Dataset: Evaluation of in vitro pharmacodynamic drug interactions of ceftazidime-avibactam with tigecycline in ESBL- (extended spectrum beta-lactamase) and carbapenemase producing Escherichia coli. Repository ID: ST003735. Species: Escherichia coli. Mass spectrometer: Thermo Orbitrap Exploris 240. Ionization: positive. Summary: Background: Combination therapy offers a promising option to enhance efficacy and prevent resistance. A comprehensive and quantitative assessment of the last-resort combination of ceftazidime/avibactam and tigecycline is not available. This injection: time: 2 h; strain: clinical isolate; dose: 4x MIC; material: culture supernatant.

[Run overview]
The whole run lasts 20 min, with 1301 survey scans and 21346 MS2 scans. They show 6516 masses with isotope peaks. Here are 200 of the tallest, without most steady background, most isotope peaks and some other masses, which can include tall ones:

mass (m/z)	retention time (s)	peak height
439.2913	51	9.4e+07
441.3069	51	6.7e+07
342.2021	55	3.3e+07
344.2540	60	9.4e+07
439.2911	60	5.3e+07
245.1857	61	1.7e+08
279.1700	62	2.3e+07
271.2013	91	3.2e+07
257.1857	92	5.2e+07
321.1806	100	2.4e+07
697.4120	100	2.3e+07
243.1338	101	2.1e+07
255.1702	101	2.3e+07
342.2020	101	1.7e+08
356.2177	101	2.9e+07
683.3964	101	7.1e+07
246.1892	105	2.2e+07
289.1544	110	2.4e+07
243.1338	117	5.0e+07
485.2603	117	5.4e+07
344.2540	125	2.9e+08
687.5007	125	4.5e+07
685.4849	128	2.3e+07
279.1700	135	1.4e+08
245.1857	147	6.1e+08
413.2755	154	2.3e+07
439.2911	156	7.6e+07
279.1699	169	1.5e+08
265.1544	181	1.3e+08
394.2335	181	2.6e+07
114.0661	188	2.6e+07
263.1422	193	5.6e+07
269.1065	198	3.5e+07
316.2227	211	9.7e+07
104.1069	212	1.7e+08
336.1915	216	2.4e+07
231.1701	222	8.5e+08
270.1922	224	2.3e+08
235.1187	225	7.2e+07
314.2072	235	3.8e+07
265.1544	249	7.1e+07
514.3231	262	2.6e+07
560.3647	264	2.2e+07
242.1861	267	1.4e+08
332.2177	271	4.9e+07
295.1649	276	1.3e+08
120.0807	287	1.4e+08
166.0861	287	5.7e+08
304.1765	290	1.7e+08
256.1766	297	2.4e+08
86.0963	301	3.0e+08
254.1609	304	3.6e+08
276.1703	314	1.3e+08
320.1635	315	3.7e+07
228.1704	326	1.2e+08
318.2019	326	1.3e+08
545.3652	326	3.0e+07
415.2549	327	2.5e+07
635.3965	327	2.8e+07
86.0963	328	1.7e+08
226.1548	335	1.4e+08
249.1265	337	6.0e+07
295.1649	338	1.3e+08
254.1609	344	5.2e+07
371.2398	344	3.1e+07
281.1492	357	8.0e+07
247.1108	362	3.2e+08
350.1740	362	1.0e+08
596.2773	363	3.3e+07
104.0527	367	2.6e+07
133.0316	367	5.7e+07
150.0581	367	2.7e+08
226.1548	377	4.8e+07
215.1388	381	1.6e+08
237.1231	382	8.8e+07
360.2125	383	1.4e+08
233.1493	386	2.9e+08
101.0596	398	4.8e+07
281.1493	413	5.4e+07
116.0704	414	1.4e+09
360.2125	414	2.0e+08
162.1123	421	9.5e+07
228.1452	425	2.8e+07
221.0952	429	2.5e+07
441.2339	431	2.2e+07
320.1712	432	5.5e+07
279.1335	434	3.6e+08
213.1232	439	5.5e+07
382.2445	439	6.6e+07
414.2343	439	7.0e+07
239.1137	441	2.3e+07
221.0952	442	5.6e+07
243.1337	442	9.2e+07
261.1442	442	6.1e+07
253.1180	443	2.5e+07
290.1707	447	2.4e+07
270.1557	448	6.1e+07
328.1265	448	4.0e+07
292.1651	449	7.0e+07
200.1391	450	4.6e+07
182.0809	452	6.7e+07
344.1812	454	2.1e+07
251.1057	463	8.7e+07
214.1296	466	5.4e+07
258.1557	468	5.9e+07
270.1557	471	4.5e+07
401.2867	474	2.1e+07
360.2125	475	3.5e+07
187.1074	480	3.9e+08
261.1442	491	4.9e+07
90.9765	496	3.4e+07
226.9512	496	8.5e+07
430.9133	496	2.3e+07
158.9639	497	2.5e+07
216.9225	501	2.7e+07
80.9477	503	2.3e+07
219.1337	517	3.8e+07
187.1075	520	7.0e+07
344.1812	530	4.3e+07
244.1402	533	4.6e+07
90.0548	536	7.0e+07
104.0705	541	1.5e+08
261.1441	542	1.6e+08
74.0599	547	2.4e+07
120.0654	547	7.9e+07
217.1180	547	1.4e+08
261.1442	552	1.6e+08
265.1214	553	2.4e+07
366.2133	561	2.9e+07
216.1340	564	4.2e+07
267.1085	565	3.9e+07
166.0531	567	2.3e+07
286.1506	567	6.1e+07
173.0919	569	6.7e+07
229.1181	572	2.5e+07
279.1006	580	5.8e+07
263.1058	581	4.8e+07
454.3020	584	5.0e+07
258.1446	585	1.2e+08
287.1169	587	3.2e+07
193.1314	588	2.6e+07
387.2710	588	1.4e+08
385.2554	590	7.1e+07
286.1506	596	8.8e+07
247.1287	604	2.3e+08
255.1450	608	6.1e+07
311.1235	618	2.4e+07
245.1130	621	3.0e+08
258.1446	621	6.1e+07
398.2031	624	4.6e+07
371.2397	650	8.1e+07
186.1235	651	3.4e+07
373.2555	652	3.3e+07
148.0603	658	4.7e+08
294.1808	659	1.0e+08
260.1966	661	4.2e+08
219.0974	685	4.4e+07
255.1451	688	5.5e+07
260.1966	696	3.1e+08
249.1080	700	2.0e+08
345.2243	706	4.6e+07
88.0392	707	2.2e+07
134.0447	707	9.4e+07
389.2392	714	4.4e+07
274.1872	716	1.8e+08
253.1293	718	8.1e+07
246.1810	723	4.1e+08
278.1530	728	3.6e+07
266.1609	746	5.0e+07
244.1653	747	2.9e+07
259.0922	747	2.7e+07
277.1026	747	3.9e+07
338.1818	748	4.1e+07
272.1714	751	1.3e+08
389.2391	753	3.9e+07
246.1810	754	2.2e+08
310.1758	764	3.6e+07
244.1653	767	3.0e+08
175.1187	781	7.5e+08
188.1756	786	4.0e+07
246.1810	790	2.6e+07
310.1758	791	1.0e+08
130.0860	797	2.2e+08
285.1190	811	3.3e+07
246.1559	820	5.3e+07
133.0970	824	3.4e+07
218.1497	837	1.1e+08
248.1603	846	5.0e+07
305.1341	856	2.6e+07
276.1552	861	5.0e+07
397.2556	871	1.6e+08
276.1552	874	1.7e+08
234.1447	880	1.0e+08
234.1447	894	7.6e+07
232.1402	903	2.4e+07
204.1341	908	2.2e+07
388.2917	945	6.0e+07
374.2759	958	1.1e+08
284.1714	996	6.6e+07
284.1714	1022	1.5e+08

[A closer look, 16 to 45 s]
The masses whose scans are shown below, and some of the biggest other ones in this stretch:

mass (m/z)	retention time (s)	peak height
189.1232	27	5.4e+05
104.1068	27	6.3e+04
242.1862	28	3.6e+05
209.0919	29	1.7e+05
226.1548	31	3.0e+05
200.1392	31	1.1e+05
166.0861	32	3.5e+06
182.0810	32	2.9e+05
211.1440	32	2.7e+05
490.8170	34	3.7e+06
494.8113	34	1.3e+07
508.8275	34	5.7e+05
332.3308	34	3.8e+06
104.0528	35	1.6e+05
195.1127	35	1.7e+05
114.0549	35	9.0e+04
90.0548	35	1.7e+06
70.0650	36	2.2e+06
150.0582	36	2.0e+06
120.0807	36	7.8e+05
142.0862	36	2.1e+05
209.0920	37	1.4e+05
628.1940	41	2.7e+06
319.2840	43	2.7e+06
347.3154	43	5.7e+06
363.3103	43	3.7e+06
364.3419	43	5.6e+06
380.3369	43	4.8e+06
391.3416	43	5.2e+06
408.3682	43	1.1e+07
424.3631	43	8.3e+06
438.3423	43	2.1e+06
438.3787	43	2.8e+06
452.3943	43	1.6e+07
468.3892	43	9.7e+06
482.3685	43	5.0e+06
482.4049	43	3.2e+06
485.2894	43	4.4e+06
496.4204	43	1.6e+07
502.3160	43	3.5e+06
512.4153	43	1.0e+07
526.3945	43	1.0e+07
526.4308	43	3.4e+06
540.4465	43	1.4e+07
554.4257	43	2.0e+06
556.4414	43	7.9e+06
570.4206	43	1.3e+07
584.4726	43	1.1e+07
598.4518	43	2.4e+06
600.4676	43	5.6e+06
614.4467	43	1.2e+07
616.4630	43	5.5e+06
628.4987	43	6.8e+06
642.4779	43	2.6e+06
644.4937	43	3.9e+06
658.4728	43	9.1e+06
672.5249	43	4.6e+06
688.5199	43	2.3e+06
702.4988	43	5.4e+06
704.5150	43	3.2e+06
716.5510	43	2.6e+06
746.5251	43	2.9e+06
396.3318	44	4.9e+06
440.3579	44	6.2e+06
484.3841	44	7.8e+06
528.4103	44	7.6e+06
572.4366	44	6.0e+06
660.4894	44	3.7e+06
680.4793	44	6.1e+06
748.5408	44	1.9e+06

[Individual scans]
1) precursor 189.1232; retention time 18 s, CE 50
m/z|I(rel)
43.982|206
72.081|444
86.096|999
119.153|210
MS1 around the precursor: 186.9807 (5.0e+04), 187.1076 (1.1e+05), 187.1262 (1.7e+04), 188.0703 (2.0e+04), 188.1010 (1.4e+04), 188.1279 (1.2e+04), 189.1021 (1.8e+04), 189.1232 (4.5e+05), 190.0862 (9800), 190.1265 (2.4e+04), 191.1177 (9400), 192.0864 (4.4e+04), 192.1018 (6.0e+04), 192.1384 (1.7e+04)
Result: Likely formula C8H16N2O3 ([M+H]+, ion C8H17N2O3+). Likely class: Carboxylic acids and derivatives.
Candidates for C8H16N2O3 [M+H]+, with the chance of each:
  Gly-Ile, CCC(C)C(NC(=O)CN)C(=O)O, p=24%
  something else, p=76%
Annotated peaks:
  72.081 C4H10N+ loss of C4H7NO3
  86.096 C5H12N+ loss of C3H5NO3

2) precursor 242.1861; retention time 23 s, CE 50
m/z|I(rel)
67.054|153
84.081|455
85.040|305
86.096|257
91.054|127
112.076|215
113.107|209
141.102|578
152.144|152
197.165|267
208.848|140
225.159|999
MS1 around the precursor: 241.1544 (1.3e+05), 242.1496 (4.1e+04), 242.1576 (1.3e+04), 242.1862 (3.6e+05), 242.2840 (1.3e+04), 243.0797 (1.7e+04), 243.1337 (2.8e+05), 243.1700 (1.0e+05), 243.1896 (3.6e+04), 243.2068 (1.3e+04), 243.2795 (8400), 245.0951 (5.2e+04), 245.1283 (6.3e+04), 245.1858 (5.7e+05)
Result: Likely formula C12H23N3O2 ([M+H]+, ion C12H24N3O2+).
Candidates for C12H23N3O2 [M+H]+, with the chance of each:
  3-(4-aminobutyl)-6-(2-methylpropyl)piperazine-2,5-dione, CC(C)CC1NC(=O)C(CCCCN)NC1=O, p=34%
  3-(4-aminobutyl)-6-[(2S)-butan-2-yl]piperazine-2,5-dione, CCC(C)C1NC(=O)C(CCCCN)NC1=O (in silico), p=12%
  something else, p=54%
Annotated peaks:
  67.054 C5H7+ loss of C7H17N3O2
  84.081 C5H10N+ loss of C7H14N2O2
  85.040 C3H5N2O+ loss of C9H19NO
  86.096 C5H12N+ loss of C7H12N2O2
  91.054 C7H7+
  112.076 C6H10NO+ loss of C6H14N2O
  113.107 C6H13N2+ loss of C6H11NO2
  141.102 C7H13N2O+ loss of C5H11NO
  152.144 C10H18N+ loss of C2H6N2O2
  197.165 C11H21N2O+ loss of CH3NO
  225.159 C12H21N2O2+ loss of NH3

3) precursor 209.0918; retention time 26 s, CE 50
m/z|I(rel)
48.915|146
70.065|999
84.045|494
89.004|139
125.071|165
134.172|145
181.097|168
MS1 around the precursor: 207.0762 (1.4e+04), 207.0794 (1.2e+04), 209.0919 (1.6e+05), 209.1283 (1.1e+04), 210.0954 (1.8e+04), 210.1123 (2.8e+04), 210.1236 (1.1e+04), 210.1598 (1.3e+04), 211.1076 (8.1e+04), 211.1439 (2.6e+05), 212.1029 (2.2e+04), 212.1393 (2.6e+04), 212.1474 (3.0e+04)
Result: Ion formula C10H13N2O3+; adduct and structure open. Likely class: Carboxylic acids and derivatives.
Candidates, with the chance of each:
  1,7-diazatricyclo[7.3.0.03,7]dodecane-2,6,8-trione, O=C1C2CCC(=O)N2C(=O)C2CCCN12 as [M+H]+, p=21%
  Cyclo(Pro-Glu), O=C(O)CCC1NC(=O)C2CCCN2C1=O as [M+H-H2O]+, p=10%
  PyroGlu-Pro, O=C1CCC(C(=O)N2CCCC2C(=O)O)N1 as [M+H-H2O]+, p=6%
  something else, p=63%
Annotated peaks:
  70.065 C4H8N+ loss of C6H5NO3
  84.045 C4H6NO+ loss of C6H7NO2
  125.071 C6H9N2O+ loss of C4H4O2
  181.097 C9H13N2O2+ loss of CO

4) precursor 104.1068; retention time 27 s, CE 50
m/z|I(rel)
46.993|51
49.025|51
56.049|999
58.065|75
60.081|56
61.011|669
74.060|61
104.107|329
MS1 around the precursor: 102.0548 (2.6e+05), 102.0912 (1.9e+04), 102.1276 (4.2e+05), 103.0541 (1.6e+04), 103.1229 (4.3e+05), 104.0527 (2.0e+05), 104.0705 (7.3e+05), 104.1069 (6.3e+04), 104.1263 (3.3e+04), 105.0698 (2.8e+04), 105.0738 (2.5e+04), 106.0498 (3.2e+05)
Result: Ion formula C5H14NO+; adduct and structure open. Likely class: Organonitrogen compounds.
Annotated peaks:
  56.049 C3H6N+
  58.065 C3H8N+ loss of C2H6O
  60.081 C3H10N+ loss of C2H4O
  74.060 C3H8NO+ loss of C2H6
  104.107 C5H14NO+ precursor

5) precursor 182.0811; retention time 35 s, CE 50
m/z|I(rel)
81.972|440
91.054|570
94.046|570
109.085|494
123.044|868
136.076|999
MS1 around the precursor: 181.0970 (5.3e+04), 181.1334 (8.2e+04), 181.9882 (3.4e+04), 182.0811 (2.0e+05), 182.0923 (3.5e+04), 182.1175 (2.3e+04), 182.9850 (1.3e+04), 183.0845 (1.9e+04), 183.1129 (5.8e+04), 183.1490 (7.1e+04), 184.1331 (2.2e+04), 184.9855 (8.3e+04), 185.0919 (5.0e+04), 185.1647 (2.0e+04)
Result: Likely formula C9H11NO3 ([M+H]+, ion C9H12NO3+).
Candidates for C9H11NO3 [M+H]+, with the chance of each:
  Tyrosine, NC(Cc1ccc(O)cc1)C(=O)O, p=34%
  3-Hydroxyphenylalanine, NC(Cc1cccc(O)c1)C(=O)O, p=5%
  something else, p=61%
Annotated peaks:
  91.054 C7H7+ loss of C2H5NO3
  123.044 C7H7O2+ loss of C2H5NO
  136.076 C8H10NO+ loss of CH2O2

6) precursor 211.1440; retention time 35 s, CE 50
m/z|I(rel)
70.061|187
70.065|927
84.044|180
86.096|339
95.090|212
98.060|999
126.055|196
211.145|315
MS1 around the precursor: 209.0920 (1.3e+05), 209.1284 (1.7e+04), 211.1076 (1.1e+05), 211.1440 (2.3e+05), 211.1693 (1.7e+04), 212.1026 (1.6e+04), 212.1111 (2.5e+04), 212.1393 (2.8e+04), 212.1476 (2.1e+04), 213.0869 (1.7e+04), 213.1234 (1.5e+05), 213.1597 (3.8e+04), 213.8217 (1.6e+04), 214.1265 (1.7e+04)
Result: Ion formula C11H19N2O2+; adduct and structure open. Likely class: Carboxylic acids and derivatives.
Annotated peaks:
  70.065 C4H8N+ loss of C7H11NO2
  84.044 C4H6NO+ loss of C7H13NO
  86.096 C5H12N+ loss of C6H7NO2
  98.060 C5H8NO+ loss of C6H11NO
  126.055 C6H8NO2+ loss of C5H11N
  211.145 C11H19N2O2+ precursor

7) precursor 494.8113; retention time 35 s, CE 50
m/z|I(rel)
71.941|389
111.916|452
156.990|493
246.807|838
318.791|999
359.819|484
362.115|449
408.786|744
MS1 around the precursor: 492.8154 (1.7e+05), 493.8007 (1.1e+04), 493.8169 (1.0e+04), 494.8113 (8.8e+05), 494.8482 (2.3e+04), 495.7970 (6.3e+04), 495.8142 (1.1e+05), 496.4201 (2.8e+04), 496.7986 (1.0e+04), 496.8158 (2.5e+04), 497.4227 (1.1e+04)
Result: Likely inorganic or metal-containing ion.

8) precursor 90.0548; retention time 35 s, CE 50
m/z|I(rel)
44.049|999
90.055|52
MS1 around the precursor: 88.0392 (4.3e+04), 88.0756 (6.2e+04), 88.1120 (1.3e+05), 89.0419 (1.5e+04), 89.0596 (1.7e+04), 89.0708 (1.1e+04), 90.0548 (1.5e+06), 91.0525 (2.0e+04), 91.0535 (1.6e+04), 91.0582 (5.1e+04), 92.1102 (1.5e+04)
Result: Ion formula C3H8NO2+; adduct and structure open.
Annotated peaks:
  44.049 C2H6N+ loss of CH2O2
  90.055 C3H8NO2+ precursor

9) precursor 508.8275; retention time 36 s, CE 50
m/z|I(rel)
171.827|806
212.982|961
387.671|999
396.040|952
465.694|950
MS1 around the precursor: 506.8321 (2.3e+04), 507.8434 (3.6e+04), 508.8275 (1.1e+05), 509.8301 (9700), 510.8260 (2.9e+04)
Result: Likely inorganic or metal-containing ion.

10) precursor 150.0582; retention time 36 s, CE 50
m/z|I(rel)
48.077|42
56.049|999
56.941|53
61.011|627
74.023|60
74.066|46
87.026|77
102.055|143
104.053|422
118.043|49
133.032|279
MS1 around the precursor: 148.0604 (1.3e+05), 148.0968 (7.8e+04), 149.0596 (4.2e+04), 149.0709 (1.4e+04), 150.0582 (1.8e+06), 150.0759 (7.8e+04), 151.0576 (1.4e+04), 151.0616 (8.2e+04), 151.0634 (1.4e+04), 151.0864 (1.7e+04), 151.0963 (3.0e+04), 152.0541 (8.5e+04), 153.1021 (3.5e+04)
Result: C5H11NO2S, seen as [M+H]+. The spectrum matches Methionine, CSCCC(N)C(=O)O (MSI level 2). Compound class: Organic acids and derivatives / Carboxylic acids and derivatives.
Annotated peaks:
  56.049 C3H6N+ loss of C2H6O2S
  61.011 C2H5S+ loss of C3H7NO2
  102.055 C4H8NO2+ loss of CH4S
  104.053 C4H10NS+ loss of CH2O2
  133.032 C5H9O2S+ loss of NH3

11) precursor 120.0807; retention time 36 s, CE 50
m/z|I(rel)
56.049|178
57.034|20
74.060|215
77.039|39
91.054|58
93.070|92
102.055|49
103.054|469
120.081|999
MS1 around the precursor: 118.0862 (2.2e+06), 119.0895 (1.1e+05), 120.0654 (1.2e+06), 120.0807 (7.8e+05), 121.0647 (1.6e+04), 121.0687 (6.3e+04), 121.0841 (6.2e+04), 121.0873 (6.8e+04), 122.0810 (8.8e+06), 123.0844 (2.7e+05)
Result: Ion formula C8H10N+; adduct and structure open. May be an in-source fragment.
Annotated peaks:
  56.049 C3H6N+ loss of C5H4
  77.039 C6H5+ loss of C2H5N
  91.054 C7H7+ loss of CH3N
  93.070 C7H9+ loss of HCN
  103.054 C8H7+ loss of NH3
  120.081 C8H10N+ precursor

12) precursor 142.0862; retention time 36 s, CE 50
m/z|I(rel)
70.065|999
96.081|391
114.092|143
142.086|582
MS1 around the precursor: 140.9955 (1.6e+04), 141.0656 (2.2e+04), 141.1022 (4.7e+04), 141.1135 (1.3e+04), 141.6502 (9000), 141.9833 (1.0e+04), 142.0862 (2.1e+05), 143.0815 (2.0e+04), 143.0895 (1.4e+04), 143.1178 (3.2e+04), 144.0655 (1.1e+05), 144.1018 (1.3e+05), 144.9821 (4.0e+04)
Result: Ion formula C7H12NO2+; adduct and structure open.
Candidates for C7H11NO2 [M+H]+, with the chance of each:
  CC1OC(=O)C2CCCN12, p=14%
  something else, p=86%
Annotated peaks:
  70.065 C4H8N+ loss of C3H4O2
  96.081 C6H10N+ loss of CH2O2
  114.092 C6H12NO+ loss of CO
  142.086 C7H12NO2+ precursor

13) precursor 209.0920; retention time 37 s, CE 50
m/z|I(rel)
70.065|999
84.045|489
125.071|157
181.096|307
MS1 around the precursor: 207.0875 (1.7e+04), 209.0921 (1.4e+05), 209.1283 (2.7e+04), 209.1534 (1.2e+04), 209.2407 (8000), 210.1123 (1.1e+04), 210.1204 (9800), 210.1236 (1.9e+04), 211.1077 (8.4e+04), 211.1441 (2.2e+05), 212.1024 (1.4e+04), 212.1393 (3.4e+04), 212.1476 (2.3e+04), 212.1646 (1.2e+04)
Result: Ion formula C10H13N2O3+; adduct and structure open. Likely class: Carboxylic acids and derivatives.
Candidates, with the chance of each:
  1,7-diazatricyclo[7.3.0.03,7]dodecane-2,6,8-trione, O=C1C2CCC(=O)N2C(=O)C2CCCN12 as [M+H]+, p=21%
  Cyclo(Pro-Glu), O=C(O)CCC1NC(=O)C2CCCN2C1=O as [M+H-H2O]+, p=10%
  PyroGlu-Pro, O=C1CCC(C(=O)N2CCCC2C(=O)O)N1 as [M+H-H2O]+, p=6%
  something else, p=63%
Annotated peaks:
  70.065 C4H8N+ loss of C6H5NO3
  84.045 C4H6NO+ loss of C6H7NO2
  125.071 C6H9N2O+ loss of C4H4O2
  181.096 C9H13N2O2+ loss of CO

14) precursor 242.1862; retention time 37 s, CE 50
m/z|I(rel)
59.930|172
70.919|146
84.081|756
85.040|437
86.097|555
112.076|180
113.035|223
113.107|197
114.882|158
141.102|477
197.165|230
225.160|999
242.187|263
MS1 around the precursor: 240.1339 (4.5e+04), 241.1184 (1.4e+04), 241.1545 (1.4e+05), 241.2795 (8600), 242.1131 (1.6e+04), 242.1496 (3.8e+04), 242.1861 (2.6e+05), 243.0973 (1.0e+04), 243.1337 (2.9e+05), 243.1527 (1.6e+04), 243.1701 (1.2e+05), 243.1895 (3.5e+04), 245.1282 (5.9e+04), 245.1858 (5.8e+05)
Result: Likely formula C12H23N3O2 ([M+H]+, ion C12H24N3O2+).
Candidates for C12H23N3O2 [M+H]+, with the chance of each:
  3-(4-aminobutyl)-6-(2-methylpropyl)piperazine-2,5-dione, CC(C)CC1NC(=O)C(CCCCN)NC1=O, p=22%
  3-(4-aminobutyl)-6-[(2S)-butan-2-yl]piperazine-2,5-dione, CCC(C)C1NC(=O)C(CCCCN)NC1=O (in silico), p=10%
  something else, p=68%
Annotated peaks:
  84.081 C5H10N+ loss of C7H14N2O2
  85.040 C3H5N2O+ loss of C9H19NO
  86.097 C5H12N+ loss of C7H12N2O2
  112.076 C6H10NO+ loss of C6H14N2O
  113.035 C4H5N2O2+ loss of C8H19N
  113.107 C6H13N2+ loss of C6H11NO2
  141.102 C7H13N2O+ loss of C5H11NO
  197.165 C11H21N2O+ loss of CH3NO
  225.160 C12H21N2O2+ loss of NH3
  242.187 C12H24N3O2+ precursor

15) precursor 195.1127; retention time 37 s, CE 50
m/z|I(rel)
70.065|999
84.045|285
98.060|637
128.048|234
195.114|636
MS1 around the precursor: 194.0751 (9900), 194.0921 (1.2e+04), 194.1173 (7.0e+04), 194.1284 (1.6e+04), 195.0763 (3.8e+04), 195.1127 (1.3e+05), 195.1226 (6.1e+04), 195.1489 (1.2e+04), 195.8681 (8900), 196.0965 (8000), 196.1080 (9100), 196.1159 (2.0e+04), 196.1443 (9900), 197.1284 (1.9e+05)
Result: Ion formula C10H15N2O2+; adduct and structure open.
Annotated peaks:
  70.065 C4H8N+ loss of C6H7NO2
  84.045 C4H6NO+ loss of C6H9NO
  98.060 C5H8NO+ loss of C5H7NO
  195.114 C10H15N2O2+ precursor

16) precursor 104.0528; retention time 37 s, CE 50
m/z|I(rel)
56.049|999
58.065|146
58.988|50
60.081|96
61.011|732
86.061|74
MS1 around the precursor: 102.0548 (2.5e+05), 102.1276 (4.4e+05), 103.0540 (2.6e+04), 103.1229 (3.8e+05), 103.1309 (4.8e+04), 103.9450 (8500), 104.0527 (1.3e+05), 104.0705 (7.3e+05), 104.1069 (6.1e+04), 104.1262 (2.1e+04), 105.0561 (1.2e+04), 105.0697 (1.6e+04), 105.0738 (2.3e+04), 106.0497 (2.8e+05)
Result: Ion formula C4H10NS+; adduct and structure open. May be an in-source fragment.
Annotated peaks:
  56.049 C3H6N+ loss of CH4S
  58.065 C3H8N+ loss of CH2S
  60.081 C3H10N+ loss of CS
  61.011 C2H5S+ loss of C2H5N

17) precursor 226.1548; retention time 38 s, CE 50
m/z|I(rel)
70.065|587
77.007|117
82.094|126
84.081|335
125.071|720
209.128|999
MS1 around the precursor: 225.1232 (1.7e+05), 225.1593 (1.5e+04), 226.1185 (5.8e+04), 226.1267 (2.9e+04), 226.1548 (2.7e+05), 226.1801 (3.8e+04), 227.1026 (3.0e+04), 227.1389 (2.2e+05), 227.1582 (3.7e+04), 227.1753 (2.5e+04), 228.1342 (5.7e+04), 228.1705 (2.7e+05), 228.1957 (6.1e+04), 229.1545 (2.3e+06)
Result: Likely formula C11H19N3O2 ([M+H]+, ion C11H20N3O2+). Likely class: Carboxylic acids and derivatives.
Annotated peaks:
  70.065 C4H8N+ loss of C7H12N2O2
  84.081 C5H10N+ loss of C6H10N2O2
  125.071 C6H9N2O+ loss of C5H11NO
  209.128 C11H17N2O2+ loss of NH3

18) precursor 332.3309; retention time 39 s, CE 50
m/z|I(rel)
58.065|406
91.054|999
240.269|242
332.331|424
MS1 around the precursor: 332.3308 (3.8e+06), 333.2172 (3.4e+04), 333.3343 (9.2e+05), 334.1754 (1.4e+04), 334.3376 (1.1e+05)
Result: [M]+ of C23H42N: Benzyl-dimethyl-tetradecylammonium, CCCCCCCCCCCCCC[N+](C)(C)Cc1ccccc1, or an isomer much like it. Likely class: Benzene and substituted derivatives.
Annotated peaks:
  58.065 C3H8N+
  91.054 C7H7+
  240.269 C16H34N+ loss of C7H8
  332.331 C23H42N+ precursor

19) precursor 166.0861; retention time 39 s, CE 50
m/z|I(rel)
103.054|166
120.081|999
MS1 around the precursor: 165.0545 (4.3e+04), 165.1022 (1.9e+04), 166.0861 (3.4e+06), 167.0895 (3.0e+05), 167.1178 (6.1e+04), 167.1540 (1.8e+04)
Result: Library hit: Phenylalanine; C9H11NO2; [M+H]+; NC(Cc1ccccc1)C(=O)O. Belongs to Organic acids and derivatives > Carboxylic acids and derivatives.
Annotated peaks:
  103.054 C8H7+ loss of CH5NO2
  120.081 C8H10N+ loss of CH2O2

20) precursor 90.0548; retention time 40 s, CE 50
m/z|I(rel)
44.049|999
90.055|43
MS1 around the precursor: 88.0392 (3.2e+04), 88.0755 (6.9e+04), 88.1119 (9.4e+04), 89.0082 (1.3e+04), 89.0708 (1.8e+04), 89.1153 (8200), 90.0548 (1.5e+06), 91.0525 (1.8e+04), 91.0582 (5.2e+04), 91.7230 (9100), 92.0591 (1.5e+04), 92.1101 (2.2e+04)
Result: Ion formula C3H8NO2+; adduct and structure open. This scan alone may not settle the call.
Candidates for C3H7NO2 [M+H]+, with the chance of each:
  Alanine, CC(N)C(=O)O, p=10%
  Sarcosine, CNCC(=O)O, p=4%
  beta-Alanine, NCCC(=O)O, p=3%
  something else, p=83%
Annotated peaks:
  44.049 C2H6N+ loss of CH2O2
  90.055 C3H8NO2+ precursor

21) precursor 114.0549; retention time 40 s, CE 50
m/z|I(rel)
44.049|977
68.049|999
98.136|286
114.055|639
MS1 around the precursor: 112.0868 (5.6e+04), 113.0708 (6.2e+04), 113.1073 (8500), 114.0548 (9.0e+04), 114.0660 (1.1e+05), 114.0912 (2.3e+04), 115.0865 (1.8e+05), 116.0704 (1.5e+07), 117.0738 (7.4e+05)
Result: Likely formula C5H7NO2 ([M+H]+, ion C5H8NO2+). Likely class: Carboxylic acids and derivatives. The spectrum may be mixed.
Annotated peaks:
  44.049 C2H6N+ loss of C3H2O2
  68.049 C4H6N+ loss of CH2O2
  114.055 C5H8NO2+ precursor

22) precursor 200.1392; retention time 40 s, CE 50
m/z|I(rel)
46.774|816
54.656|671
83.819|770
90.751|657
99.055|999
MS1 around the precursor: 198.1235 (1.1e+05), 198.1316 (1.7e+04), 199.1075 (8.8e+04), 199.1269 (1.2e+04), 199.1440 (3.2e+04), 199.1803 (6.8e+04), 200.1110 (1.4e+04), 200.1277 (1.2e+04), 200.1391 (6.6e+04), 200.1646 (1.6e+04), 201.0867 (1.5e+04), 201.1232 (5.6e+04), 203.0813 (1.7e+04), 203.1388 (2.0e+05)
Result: Ion formula C9H18N3O2+; adduct and structure open. This scan alone may not settle the call. Much of the strong signal is not assigned to this ion.

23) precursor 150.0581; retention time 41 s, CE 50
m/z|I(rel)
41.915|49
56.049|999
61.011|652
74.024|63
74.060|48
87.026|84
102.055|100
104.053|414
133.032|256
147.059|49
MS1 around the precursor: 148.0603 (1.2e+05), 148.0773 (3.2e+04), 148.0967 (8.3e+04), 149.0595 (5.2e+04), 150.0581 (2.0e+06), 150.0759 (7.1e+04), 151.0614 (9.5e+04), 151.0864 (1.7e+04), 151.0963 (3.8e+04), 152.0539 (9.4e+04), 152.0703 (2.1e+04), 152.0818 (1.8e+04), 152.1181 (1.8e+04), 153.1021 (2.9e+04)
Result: C5H11NO2S, seen as [M+H]+. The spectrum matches Methionine, C(CSC)C(N)C(=O)O (MSI level 2). Class: Carboxylic acids and derivatives.
Annotated peaks:
  56.049 C3H6N+ loss of C2H6O2S
  61.011 C2H5S+ loss of C3H7NO2
  74.024 C2H4NO2+ loss of C3H8S
  74.060 C3H8NO+ loss of C2H4OS
  87.026 C4H7S+ loss of CH5NO2
  102.055 C4H8NO2+ loss of CH4S
  104.053 C4H10NS+ loss of CH2O2
  133.032 C5H9O2S+ loss of NH3

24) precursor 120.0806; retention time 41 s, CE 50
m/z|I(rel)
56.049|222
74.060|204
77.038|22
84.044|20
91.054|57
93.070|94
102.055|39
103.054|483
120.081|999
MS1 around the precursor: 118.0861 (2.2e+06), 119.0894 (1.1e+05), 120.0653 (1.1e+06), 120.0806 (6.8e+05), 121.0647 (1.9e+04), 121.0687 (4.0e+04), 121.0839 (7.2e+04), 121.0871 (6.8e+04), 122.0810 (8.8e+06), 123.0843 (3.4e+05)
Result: Ion formula C8H10N+; adduct and structure open. May be an in-source fragment.
Annotated peaks:
  56.049 C3H6N+ loss of C5H4
  77.038 C6H5+ loss of C2H5N
  91.054 C7H7+ loss of CH3N
  93.070 C7H9+ loss of HCN
  103.054 C8H7+ loss of NH3
  120.081 C8H10N+ precursor

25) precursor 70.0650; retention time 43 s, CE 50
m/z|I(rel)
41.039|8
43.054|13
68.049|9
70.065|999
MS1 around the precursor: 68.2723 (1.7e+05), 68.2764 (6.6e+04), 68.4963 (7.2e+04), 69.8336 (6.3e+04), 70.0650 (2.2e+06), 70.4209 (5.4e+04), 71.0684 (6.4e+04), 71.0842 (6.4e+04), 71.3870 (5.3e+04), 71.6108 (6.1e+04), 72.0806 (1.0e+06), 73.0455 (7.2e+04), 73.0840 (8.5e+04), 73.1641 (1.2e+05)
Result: Ion formula C4H8N+; adduct and structure open.
Annotated peaks:
  41.039 C3H5+ loss of CH3N
  43.054 C3H7+ loss of HCN
  70.065 C4H8N+ precursor

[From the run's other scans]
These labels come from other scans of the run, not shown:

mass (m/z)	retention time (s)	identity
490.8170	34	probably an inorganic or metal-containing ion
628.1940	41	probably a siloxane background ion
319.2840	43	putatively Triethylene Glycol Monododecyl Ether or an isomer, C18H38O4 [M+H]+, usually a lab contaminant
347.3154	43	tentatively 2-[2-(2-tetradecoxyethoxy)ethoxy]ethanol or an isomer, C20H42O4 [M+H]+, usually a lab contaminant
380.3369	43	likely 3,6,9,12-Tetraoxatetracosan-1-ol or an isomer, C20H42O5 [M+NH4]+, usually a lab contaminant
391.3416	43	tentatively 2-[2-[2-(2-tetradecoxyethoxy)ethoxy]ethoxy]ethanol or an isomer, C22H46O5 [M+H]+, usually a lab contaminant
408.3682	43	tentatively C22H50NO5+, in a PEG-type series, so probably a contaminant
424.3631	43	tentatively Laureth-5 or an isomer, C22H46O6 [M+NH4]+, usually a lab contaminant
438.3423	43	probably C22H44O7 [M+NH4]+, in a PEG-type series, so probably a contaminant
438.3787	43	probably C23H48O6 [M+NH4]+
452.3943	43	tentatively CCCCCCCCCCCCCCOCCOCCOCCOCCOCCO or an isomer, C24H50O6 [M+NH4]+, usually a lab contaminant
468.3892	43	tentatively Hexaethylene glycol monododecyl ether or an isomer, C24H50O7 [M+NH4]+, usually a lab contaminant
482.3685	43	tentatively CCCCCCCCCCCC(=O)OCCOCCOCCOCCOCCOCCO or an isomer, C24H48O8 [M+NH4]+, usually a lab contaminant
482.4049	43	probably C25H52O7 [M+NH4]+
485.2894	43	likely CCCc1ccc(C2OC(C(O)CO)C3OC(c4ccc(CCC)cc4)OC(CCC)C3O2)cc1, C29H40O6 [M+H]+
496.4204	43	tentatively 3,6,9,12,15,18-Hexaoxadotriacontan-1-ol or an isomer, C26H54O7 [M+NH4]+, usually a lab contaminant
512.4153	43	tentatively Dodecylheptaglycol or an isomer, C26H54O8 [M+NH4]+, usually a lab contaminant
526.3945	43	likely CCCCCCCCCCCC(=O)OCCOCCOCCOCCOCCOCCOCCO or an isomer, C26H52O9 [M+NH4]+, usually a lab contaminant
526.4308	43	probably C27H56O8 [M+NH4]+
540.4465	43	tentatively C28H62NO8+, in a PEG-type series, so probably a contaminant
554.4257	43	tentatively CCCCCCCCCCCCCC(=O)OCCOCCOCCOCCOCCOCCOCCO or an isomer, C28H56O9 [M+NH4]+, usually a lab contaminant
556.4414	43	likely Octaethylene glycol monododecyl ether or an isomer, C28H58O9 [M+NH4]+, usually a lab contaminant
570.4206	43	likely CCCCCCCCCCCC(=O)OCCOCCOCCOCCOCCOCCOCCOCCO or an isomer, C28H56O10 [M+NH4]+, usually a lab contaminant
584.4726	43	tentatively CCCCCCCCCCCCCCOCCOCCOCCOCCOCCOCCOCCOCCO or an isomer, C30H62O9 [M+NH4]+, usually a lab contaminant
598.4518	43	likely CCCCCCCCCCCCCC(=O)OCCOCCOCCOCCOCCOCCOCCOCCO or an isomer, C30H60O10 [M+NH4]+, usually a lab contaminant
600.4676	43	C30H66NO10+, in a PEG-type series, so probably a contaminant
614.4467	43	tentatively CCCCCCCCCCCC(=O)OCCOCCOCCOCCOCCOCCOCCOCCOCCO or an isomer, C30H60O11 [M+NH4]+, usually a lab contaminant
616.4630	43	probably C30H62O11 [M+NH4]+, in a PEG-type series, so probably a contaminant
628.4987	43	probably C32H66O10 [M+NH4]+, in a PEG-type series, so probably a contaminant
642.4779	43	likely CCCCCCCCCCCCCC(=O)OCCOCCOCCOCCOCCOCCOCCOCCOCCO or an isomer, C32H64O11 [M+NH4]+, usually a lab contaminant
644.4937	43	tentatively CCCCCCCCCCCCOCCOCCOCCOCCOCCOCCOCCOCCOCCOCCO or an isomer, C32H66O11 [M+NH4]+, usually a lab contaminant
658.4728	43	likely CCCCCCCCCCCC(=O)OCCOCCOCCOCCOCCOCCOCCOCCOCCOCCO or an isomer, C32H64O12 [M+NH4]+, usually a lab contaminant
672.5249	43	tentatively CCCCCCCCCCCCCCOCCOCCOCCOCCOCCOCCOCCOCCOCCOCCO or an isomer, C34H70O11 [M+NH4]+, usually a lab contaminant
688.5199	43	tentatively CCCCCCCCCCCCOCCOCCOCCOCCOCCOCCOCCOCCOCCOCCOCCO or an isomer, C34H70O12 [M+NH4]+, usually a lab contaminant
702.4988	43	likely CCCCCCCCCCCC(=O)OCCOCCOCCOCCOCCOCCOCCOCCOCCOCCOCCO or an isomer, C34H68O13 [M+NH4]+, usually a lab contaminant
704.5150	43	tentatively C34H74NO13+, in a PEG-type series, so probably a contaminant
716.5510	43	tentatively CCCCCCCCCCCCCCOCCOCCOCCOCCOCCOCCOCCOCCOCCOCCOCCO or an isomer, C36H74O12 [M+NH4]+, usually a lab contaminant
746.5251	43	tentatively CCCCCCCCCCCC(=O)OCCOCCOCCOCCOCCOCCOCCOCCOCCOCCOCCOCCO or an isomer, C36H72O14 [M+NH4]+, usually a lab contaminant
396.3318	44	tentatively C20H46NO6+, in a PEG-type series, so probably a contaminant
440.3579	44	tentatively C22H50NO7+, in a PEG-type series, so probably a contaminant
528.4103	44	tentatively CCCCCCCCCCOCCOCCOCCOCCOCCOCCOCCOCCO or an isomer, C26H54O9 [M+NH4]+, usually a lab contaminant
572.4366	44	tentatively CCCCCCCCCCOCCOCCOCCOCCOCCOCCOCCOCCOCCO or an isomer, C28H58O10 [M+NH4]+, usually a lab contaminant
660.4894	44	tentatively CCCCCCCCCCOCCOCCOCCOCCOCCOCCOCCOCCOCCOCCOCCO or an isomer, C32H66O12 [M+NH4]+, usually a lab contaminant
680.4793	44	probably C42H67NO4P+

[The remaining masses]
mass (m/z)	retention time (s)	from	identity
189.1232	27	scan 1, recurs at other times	probably C8H16N2O3 [M+H]+ (perhaps background, or a peak's tail)
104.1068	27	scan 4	C5H14NO+
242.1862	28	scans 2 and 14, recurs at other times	probably C12H23N3O2 [M+H]+ (perhaps background, or a peak's tail)
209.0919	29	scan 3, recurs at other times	C10H13N2O3+ (perhaps background, or a peak's tail)
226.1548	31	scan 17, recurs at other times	probably C11H19N3O2 [M+H]+ (perhaps background, or a peak's tail)
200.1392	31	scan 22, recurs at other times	probably C9H18N3O2+ (the spectrum may be mixed) (perhaps background, or a peak's tail)
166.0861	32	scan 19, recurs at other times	putatively Phenylalanine, C9H11NO2 [M+H]+ (perhaps background, or a peak's tail)
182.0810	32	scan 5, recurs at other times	probably C9H11NO3 [M+H]+ (perhaps background, or a peak's tail)
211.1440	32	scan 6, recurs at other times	C11H19N2O2+ (perhaps background, or a peak's tail)
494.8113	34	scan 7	probably an inorganic or metal-containing ion
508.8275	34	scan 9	probably an inorganic or metal-containing ion
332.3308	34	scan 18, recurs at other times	Benzyl-dimethyl-tetradecylammonium or an isomer, C23H42N [M]+, usually a lab contaminant (perhaps background, or a peak's tail)
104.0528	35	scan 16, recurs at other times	C4H10NS+ (perhaps background, or a peak's tail)
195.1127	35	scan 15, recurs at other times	C10H15N2O2+ (perhaps background, or a peak's tail)
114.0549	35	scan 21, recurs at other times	probably C5H7NO2 [M+H]+ (the spectrum may be mixed) (perhaps background, or a peak's tail)
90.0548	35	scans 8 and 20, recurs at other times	C3H8NO2+ (perhaps background, or a peak's tail)
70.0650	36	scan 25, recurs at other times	C4H8N+ (perhaps background, or a peak's tail)
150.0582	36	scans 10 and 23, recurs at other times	putatively Methionine, C5H11NO2S [M+H]+ (perhaps background, or a peak's tail)
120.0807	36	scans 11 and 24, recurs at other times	C8H10N+ (perhaps background, or a peak's tail)
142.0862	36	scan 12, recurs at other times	C7H12NO2+ (perhaps background, or a peak's tail)
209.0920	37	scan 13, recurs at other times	C10H13N2O3+ (perhaps background, or a peak's tail)
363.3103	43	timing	probably [M+H]+ of the molecule that gives 380.3369 (likely 3,6,9,12-Tetraoxatetracosan-1-ol or an isomer), usually a lab contaminant
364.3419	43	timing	probably [M+NH4]+ of the molecule that gives 347.3154 (tentatively 2-[2-(2-tetradecoxyethoxy)ethoxy]ethanol or an isomer), usually a lab contaminant
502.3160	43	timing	probably [M+NH4]+ of the molecule that gives 485.2894 (C29H40O6)
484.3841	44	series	likely a PEG-type polymer or detergent, in a series with steps of C2H4O
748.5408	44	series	likely a PEG-type polymer or detergent, in a series with steps of C2H4O

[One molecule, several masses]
- At 43 s, 2 masses probably come from one molecule, likely 3,6,9,12-Tetraoxatetracosan-1-ol or an isomer (C20H42O5), usually a lab contaminant: 380.3369 [M+NH4]+ and 363.3103 [M+H]+.
- At 43 s, 2 masses probably come from one molecule, likely CCCc1ccc(C2OC(C(O)CO)C3OC(c4ccc(CCC)cc4)OC(CCC)C3O2)cc1 (C29H40O6): 485.2894 [M+H]+ and 502.3160 [M+NH4]+.
- At 43 s, 2 masses probably come from one molecule, tentatively 2-[2-(2-tetradecoxyethoxy)ethoxy]ethanol or an isomer (C20H42O4), usually a lab contaminant: 347.3154 [M+H]+ and 364.3419 [M+NH4]+.